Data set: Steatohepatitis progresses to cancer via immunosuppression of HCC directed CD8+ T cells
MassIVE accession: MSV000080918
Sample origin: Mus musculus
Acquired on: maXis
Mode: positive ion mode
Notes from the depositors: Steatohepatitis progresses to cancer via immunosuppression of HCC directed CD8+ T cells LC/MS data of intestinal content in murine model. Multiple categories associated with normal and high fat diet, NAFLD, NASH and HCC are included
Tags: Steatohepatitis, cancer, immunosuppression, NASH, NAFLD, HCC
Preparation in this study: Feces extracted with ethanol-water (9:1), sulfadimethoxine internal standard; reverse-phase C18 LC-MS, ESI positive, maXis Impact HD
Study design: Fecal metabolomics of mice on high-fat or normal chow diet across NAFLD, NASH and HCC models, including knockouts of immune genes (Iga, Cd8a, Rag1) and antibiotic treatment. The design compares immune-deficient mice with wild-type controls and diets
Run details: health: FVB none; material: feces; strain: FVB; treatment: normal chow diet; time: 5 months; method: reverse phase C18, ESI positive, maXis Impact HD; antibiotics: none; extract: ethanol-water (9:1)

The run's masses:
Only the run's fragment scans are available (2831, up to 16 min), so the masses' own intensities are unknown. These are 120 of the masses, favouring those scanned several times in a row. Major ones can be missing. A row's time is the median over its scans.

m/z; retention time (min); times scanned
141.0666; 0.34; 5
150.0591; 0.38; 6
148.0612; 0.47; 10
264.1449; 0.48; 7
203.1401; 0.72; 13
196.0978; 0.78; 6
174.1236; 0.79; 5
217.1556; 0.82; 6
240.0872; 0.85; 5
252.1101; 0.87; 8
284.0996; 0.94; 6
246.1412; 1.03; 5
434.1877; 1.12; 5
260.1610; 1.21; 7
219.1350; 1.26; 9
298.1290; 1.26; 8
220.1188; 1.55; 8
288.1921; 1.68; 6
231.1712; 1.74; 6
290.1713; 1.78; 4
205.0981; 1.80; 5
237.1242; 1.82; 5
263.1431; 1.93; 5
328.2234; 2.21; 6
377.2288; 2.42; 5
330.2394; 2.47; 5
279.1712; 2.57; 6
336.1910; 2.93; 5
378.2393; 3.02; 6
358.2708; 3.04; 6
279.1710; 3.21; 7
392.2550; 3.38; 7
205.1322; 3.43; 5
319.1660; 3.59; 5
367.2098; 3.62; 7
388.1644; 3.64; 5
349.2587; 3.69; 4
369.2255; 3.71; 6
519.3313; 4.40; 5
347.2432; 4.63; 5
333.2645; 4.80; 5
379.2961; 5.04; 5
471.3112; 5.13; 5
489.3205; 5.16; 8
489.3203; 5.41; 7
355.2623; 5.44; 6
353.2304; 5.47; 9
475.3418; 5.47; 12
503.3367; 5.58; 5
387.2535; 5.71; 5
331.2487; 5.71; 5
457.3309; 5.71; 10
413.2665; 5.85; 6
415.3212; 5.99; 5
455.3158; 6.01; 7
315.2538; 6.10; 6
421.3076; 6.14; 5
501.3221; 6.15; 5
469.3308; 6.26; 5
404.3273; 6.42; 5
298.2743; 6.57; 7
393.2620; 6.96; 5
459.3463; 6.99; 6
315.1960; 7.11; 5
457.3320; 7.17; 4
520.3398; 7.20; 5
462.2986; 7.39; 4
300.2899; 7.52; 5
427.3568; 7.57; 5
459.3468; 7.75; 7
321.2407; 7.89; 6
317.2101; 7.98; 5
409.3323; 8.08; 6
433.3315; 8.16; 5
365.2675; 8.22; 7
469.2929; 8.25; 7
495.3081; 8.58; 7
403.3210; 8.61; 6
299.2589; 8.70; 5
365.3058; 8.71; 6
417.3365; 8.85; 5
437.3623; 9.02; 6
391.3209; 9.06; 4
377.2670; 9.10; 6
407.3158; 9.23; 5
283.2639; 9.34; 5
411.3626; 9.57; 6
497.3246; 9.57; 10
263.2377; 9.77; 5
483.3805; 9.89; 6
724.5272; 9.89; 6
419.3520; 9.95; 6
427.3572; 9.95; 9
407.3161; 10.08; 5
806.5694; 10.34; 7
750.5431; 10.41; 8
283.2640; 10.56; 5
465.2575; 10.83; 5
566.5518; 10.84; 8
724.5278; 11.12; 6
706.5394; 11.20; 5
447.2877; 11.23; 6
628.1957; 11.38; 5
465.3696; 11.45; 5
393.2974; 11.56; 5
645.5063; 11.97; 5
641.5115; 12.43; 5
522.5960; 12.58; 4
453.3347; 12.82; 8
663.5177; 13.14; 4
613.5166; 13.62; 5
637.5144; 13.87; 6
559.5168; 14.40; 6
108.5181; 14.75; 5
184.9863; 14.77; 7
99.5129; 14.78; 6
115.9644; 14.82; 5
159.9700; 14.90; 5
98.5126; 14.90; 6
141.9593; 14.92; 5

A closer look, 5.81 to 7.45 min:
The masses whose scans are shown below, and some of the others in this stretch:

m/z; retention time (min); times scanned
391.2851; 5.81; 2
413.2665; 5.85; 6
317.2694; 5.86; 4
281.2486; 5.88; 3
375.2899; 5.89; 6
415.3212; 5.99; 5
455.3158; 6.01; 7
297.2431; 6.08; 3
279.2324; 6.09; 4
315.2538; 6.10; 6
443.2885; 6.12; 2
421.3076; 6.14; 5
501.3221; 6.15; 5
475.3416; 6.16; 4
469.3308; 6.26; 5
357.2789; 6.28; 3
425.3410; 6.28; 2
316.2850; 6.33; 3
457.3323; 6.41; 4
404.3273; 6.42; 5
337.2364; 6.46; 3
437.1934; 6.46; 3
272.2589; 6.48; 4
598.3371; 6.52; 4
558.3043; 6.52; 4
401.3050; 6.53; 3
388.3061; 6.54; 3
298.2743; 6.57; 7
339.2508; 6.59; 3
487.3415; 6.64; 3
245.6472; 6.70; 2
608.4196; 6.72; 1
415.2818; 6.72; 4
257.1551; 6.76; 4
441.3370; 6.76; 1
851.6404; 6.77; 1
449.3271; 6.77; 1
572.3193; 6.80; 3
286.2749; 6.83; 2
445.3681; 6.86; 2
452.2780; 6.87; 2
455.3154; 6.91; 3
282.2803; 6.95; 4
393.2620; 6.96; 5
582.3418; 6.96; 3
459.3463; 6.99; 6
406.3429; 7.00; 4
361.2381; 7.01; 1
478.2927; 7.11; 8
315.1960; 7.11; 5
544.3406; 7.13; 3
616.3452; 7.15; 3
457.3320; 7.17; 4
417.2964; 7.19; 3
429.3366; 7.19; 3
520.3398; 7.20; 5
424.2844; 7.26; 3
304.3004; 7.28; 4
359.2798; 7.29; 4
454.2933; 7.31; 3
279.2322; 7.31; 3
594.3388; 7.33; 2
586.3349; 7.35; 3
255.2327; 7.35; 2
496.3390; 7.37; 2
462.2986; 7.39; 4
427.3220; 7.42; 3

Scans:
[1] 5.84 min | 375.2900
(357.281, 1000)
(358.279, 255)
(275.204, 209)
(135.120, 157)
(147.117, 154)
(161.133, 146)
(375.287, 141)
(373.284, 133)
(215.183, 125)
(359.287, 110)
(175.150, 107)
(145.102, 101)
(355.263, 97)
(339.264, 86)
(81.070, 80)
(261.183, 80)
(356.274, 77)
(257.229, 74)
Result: Composition C24H39O3+; not identified further. Class: Steroids and steroid derivatives.
Assigned peaks: m/z 81.070 C6H9+ | m/z 145.102 C11H13+ | m/z 147.117 C11H15+ | m/z 161.133 C12H17+ | m/z 175.150 C13H19+ | m/z 357.281 C24H37O2+ loss of H2O

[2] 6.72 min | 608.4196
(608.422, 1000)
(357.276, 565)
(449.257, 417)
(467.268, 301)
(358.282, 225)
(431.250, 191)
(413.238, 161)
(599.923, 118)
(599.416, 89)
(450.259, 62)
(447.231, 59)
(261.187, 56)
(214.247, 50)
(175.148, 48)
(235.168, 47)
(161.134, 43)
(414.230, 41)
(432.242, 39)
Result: Low-mass fragments fit 161.134 C12H17+. No confident formula. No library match.

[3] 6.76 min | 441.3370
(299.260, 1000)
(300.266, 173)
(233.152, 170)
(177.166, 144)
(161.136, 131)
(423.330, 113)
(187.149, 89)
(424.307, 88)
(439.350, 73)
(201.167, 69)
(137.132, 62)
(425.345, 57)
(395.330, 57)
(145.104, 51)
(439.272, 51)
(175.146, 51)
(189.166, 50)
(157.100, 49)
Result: Composition C29H45O3+; not identified further.
Assigned peaks: m/z 137.132 C10H17+ | m/z 187.149 C14H19+ | m/z 299.260 C18H35O3+ | m/z 423.330 C29H43O2+ loss of H2O

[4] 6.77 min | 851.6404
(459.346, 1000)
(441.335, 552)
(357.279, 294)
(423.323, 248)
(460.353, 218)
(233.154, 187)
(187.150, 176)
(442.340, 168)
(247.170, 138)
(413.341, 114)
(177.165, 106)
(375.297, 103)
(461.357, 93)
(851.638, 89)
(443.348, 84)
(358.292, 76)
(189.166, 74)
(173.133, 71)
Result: Low-mass fragments fit 173.133 C13H17+. No confident formula. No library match.

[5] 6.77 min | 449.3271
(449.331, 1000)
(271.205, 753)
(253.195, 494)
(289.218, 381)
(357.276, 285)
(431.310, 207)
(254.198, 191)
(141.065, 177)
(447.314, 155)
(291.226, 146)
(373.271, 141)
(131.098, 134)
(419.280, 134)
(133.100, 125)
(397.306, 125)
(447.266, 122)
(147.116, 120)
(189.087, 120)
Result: Tentative composition C27H45O5+.

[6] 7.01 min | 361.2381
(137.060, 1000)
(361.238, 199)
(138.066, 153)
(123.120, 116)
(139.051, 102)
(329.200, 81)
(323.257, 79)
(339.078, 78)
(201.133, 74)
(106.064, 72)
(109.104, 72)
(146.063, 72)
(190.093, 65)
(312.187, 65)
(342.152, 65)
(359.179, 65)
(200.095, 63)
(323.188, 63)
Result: Composition C22H33O4+; not identified further.
Assigned peaks: m/z 137.060 C8H9O2+ | m/z 361.238 C22H33O4+ (precursor)

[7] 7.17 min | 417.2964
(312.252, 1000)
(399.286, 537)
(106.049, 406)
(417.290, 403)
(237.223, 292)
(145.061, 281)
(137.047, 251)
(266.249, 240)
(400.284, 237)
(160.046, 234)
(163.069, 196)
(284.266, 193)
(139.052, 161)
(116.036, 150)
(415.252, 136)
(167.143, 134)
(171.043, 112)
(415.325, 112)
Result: Tentative composition C21H41N2O6+.

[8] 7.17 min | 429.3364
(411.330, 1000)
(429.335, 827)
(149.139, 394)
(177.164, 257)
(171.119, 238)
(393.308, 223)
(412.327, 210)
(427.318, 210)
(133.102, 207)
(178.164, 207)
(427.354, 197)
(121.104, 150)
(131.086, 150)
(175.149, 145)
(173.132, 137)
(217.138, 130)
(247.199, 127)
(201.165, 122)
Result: Low-mass fragments fit 133.102 C10H13+, 131.086 C10H11+. No confident formula. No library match.

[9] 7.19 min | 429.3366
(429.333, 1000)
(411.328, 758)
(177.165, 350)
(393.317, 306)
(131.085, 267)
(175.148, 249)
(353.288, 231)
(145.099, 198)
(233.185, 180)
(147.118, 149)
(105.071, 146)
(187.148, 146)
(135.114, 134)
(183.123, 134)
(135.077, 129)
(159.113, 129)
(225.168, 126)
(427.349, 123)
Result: Precursor loses H2O to 411.328, 2 H2O to 393.317. Tentative formulas, best first: C28H45O3+ 0.95. Under C28H45O3+: fragments: 411.328 C28H43O2+, 393.317 C28H41O+, 177.165 C13H21+, 175.148 C13H19+, 147.118 C11H15+, 131.085 C10H11+, 105.071 C8H9+. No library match.

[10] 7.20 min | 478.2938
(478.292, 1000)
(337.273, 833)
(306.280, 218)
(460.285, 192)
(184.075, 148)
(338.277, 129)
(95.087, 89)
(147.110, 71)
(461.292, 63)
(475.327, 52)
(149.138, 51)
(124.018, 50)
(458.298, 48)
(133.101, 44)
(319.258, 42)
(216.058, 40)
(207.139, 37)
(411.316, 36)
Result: Composition C23H45NO7P+; not identified further.

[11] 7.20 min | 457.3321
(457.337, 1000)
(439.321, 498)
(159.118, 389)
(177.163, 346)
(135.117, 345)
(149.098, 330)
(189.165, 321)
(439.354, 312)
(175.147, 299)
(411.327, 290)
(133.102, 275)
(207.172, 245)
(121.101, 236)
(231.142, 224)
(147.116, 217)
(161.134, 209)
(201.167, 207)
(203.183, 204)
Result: Precursor loses CH2O2 to 411.327. Low-mass fragments fit 161.134 C12H17+, 159.118 C12H15+, 149.098 C10H13O+, 135.117 C10H15+, 133.102 C10H13+, 121.101 C9H13+. No confident formula. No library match.

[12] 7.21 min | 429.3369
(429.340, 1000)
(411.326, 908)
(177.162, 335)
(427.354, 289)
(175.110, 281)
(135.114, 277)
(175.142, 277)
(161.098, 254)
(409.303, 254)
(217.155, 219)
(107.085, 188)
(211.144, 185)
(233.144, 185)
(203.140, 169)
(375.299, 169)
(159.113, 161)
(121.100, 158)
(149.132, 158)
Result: Composition C28H45O3+; not identified further.

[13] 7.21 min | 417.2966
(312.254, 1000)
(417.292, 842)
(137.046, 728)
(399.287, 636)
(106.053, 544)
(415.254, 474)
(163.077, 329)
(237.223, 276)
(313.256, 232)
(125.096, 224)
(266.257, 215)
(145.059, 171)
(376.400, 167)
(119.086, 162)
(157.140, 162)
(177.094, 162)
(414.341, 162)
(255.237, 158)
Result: Precursor loses H2O to 399.287. Low-mass fragments fit 119.086 C9H11+. No confident formula. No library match.

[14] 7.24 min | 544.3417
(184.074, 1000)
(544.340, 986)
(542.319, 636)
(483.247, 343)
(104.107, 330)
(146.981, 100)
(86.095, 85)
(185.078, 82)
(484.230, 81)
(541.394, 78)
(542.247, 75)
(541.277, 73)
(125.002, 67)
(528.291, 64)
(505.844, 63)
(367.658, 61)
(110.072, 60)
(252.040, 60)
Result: Likely formula C28H50NO7P ([M+H]+, ion C28H51NO7P+). Class: Glycerophospholipids.
Assigned peaks: m/z 104.107 C5H14NO+ | m/z 184.074 C5H15NO4P+ | m/z 544.340 C28H51NO7P+ (precursor)

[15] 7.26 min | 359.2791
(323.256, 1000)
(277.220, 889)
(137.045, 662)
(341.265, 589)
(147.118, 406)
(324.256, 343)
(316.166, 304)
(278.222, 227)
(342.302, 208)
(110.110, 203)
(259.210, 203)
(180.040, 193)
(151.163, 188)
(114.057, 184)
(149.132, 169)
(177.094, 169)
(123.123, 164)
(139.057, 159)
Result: Tentative composition C20H39O5+. Much of the strong signal is not assigned to this ion.

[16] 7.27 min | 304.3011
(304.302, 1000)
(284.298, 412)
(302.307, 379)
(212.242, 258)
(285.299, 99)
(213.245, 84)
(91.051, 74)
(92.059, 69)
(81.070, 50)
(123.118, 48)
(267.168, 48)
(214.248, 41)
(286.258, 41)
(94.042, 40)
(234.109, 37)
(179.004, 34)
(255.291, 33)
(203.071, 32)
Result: Composition C21H38N+; not identified further. A better scan would help confirm this.

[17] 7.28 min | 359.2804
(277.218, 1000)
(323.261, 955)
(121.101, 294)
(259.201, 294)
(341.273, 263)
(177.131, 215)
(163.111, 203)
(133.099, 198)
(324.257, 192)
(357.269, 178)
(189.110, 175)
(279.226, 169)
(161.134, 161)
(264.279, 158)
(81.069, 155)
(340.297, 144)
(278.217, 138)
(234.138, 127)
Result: Tentative composition C20H39O5+.

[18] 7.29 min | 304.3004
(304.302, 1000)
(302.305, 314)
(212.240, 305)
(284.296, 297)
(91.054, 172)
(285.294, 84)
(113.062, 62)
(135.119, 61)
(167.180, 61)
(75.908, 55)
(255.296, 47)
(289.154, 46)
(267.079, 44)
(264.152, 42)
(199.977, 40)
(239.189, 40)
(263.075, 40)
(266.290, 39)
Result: Tentative composition C21H38N+.

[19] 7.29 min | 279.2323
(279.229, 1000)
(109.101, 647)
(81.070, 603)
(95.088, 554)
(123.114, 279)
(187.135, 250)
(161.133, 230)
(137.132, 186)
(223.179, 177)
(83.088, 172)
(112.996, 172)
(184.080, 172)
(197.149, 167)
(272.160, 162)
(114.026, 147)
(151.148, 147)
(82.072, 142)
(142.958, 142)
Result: Low-mass fragments fit 161.133 C12H17+, 151.148 C11H19+, 137.132 C10H17+, 109.101 C8H13+, 81.070 C6H9+. No confident formula. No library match.

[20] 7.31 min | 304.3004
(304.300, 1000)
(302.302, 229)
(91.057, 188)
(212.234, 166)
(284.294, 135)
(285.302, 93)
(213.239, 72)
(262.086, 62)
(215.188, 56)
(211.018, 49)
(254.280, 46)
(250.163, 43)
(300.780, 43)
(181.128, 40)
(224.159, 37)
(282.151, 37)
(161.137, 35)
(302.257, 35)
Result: Tentative composition C21H38N+.

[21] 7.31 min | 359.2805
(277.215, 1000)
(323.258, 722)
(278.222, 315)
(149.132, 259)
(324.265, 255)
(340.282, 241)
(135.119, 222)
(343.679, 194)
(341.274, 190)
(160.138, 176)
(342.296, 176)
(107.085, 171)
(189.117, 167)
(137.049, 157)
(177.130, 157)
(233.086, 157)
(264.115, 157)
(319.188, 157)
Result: Low-mass fragments fit 107.085 C8H11+. No confident formula. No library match.

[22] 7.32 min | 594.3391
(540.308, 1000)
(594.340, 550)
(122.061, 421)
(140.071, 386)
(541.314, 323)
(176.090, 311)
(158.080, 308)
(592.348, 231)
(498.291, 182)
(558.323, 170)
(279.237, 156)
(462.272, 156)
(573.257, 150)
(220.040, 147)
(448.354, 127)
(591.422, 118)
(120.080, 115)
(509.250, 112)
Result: Precursor loses 3 H2O to 540.308. Low-mass fragments fit 122.061 C7H8NO+. No confident formula. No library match.

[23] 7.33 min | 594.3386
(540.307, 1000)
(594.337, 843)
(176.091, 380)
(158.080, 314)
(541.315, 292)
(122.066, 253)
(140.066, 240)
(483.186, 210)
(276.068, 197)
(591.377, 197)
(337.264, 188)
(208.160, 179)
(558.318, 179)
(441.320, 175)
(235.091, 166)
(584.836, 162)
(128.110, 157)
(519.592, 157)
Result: Precursor loses 2 H2O to 558.318, 3 H2O to 540.307. No confident formula. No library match.

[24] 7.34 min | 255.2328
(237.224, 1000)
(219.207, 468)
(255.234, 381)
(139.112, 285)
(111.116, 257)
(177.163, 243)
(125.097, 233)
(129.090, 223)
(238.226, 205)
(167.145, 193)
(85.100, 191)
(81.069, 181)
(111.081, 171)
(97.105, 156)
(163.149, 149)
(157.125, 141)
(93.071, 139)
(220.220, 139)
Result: Composition C16H31O2+; not identified further.

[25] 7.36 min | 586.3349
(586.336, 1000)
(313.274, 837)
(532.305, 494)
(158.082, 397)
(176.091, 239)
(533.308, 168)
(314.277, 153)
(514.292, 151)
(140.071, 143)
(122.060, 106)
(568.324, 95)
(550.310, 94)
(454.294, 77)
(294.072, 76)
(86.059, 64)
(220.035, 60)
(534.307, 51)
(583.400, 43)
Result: Likely formula C26H52NO11P ([M+H]+, ion C26H53NO11P+). Class: Glycerophospholipids.
Assigned peaks: m/z 122.060 C7H8NO+ | m/z 140.071 C7H10NO2+ | m/z 158.082 C7H12NO3+ | m/z 313.274 C19H37O3+ | m/z 454.294 C21H45NO7P+ | m/z 532.305 C26H47NO8P+ loss of 3 H2O | m/z 568.324 C26H51NO10P+ loss of H2O | m/z 586.336 C26H53NO11P+ (precursor)

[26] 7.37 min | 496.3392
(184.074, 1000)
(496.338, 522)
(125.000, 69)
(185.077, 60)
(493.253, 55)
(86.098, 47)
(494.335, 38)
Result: No confident formula. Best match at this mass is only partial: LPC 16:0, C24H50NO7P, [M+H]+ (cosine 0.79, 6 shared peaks).

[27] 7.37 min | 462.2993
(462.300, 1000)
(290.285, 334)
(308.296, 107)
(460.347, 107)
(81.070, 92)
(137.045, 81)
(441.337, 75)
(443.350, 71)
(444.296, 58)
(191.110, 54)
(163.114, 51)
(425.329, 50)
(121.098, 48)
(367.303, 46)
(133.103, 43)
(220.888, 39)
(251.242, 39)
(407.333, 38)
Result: Tentative composition C23H45NO6P+. A better scan would help confirm this.

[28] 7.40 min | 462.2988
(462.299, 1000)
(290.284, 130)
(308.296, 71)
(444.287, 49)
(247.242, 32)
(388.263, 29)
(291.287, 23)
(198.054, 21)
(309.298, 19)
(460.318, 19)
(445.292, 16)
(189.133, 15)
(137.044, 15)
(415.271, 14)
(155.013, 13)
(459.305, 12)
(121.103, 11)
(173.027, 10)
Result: Likely the lipid LPE O-18:3 (C23H44NO6P, [M+H]+).
Assigned peaks: m/z 198.054 C5H13NO5P+ | m/z 247.242 C18H31+ | m/z 290.284 C20H36N+ | m/z 308.296 C20H38NO+ | m/z 388.263 C20H39NO4P+ loss of C3H6O2 | m/z 444.287 C23H43NO5P+ loss of H2O | m/z 462.299 C23H45NO6P+ (precursor)

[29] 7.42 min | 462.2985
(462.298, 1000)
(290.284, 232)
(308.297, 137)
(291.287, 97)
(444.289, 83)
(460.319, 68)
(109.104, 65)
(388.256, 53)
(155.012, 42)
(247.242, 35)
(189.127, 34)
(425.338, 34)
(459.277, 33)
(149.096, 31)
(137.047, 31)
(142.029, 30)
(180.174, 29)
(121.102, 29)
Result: Tentative composition C23H45NO6P+. A better scan would help confirm this.

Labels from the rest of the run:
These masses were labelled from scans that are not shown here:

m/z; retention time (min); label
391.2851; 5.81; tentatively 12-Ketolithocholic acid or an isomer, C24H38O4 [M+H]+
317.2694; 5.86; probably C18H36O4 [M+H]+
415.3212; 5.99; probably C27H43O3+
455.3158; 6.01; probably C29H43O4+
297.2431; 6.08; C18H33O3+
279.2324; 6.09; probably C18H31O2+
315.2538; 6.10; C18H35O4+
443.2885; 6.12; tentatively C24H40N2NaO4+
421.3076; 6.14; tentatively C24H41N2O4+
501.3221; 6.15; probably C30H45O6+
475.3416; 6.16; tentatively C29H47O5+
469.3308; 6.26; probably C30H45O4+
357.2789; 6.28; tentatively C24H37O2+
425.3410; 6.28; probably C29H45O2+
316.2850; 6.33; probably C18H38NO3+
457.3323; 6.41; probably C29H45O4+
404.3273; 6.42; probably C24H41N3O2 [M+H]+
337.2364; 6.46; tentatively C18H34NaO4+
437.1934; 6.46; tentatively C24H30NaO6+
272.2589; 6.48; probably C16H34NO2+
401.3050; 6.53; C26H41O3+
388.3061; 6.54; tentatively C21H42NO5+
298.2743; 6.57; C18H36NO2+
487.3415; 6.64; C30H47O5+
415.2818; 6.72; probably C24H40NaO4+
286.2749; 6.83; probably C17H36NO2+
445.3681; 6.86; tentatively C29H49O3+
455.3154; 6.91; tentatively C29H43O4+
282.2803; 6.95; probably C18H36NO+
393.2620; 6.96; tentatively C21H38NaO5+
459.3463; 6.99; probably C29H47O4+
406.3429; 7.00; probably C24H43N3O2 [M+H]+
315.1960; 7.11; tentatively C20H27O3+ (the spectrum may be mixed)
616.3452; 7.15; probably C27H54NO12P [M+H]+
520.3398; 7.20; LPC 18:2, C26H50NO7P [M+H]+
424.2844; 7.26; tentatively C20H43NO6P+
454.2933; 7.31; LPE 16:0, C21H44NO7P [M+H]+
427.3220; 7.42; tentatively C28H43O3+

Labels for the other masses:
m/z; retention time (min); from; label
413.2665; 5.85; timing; probably [M+Na]+ of the molecule that gives 391.2851 (tentatively 12-Ketolithocholic acid or an isomer)
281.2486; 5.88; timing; probably [M+H-2H2O]+ of the molecule that gives 317.2694 (C18H36O4)
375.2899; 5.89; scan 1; C24H39O3+
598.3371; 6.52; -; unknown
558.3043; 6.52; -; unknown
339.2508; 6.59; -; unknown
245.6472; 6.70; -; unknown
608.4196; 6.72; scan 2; unknown
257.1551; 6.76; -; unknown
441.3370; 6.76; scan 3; C29H45O3+
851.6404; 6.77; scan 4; unknown
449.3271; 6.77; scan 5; tentatively C27H45O5+
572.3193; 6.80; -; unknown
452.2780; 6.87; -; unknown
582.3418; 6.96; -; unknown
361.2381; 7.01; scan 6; C22H33O4+
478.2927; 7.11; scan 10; probably C23H45NO7P+
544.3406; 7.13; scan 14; probably C28H50NO7P [M+H]+
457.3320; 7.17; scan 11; unknown
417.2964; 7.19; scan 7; tentatively C21H41N2O6+
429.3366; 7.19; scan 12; probably C28H45O3+
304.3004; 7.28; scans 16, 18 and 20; probably C21H38N+
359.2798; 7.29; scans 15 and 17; tentatively C20H39O5+ (the spectrum may be mixed)
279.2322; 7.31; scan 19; unknown
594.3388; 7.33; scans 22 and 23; unknown
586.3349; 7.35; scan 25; probably C26H52NO11P [M+H]+
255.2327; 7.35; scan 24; probably C16H31O2+
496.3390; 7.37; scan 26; unknown
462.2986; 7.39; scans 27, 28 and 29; likely LPE O-18:3, C23H44NO6P [M+H]+

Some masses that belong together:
- At 5.81 min, 2 masses probably come from one molecule, tentatively 12-Ketolithocholic acid or an isomer (C24H38O4): 391.2851 [M+H]+ and 413.2665 [M+Na]+.
- At 5.86 min, 2 masses probably come from one molecule, C18H36O4: 317.2694 [M+H]+ and 281.2486 [M+H-2H2O]+.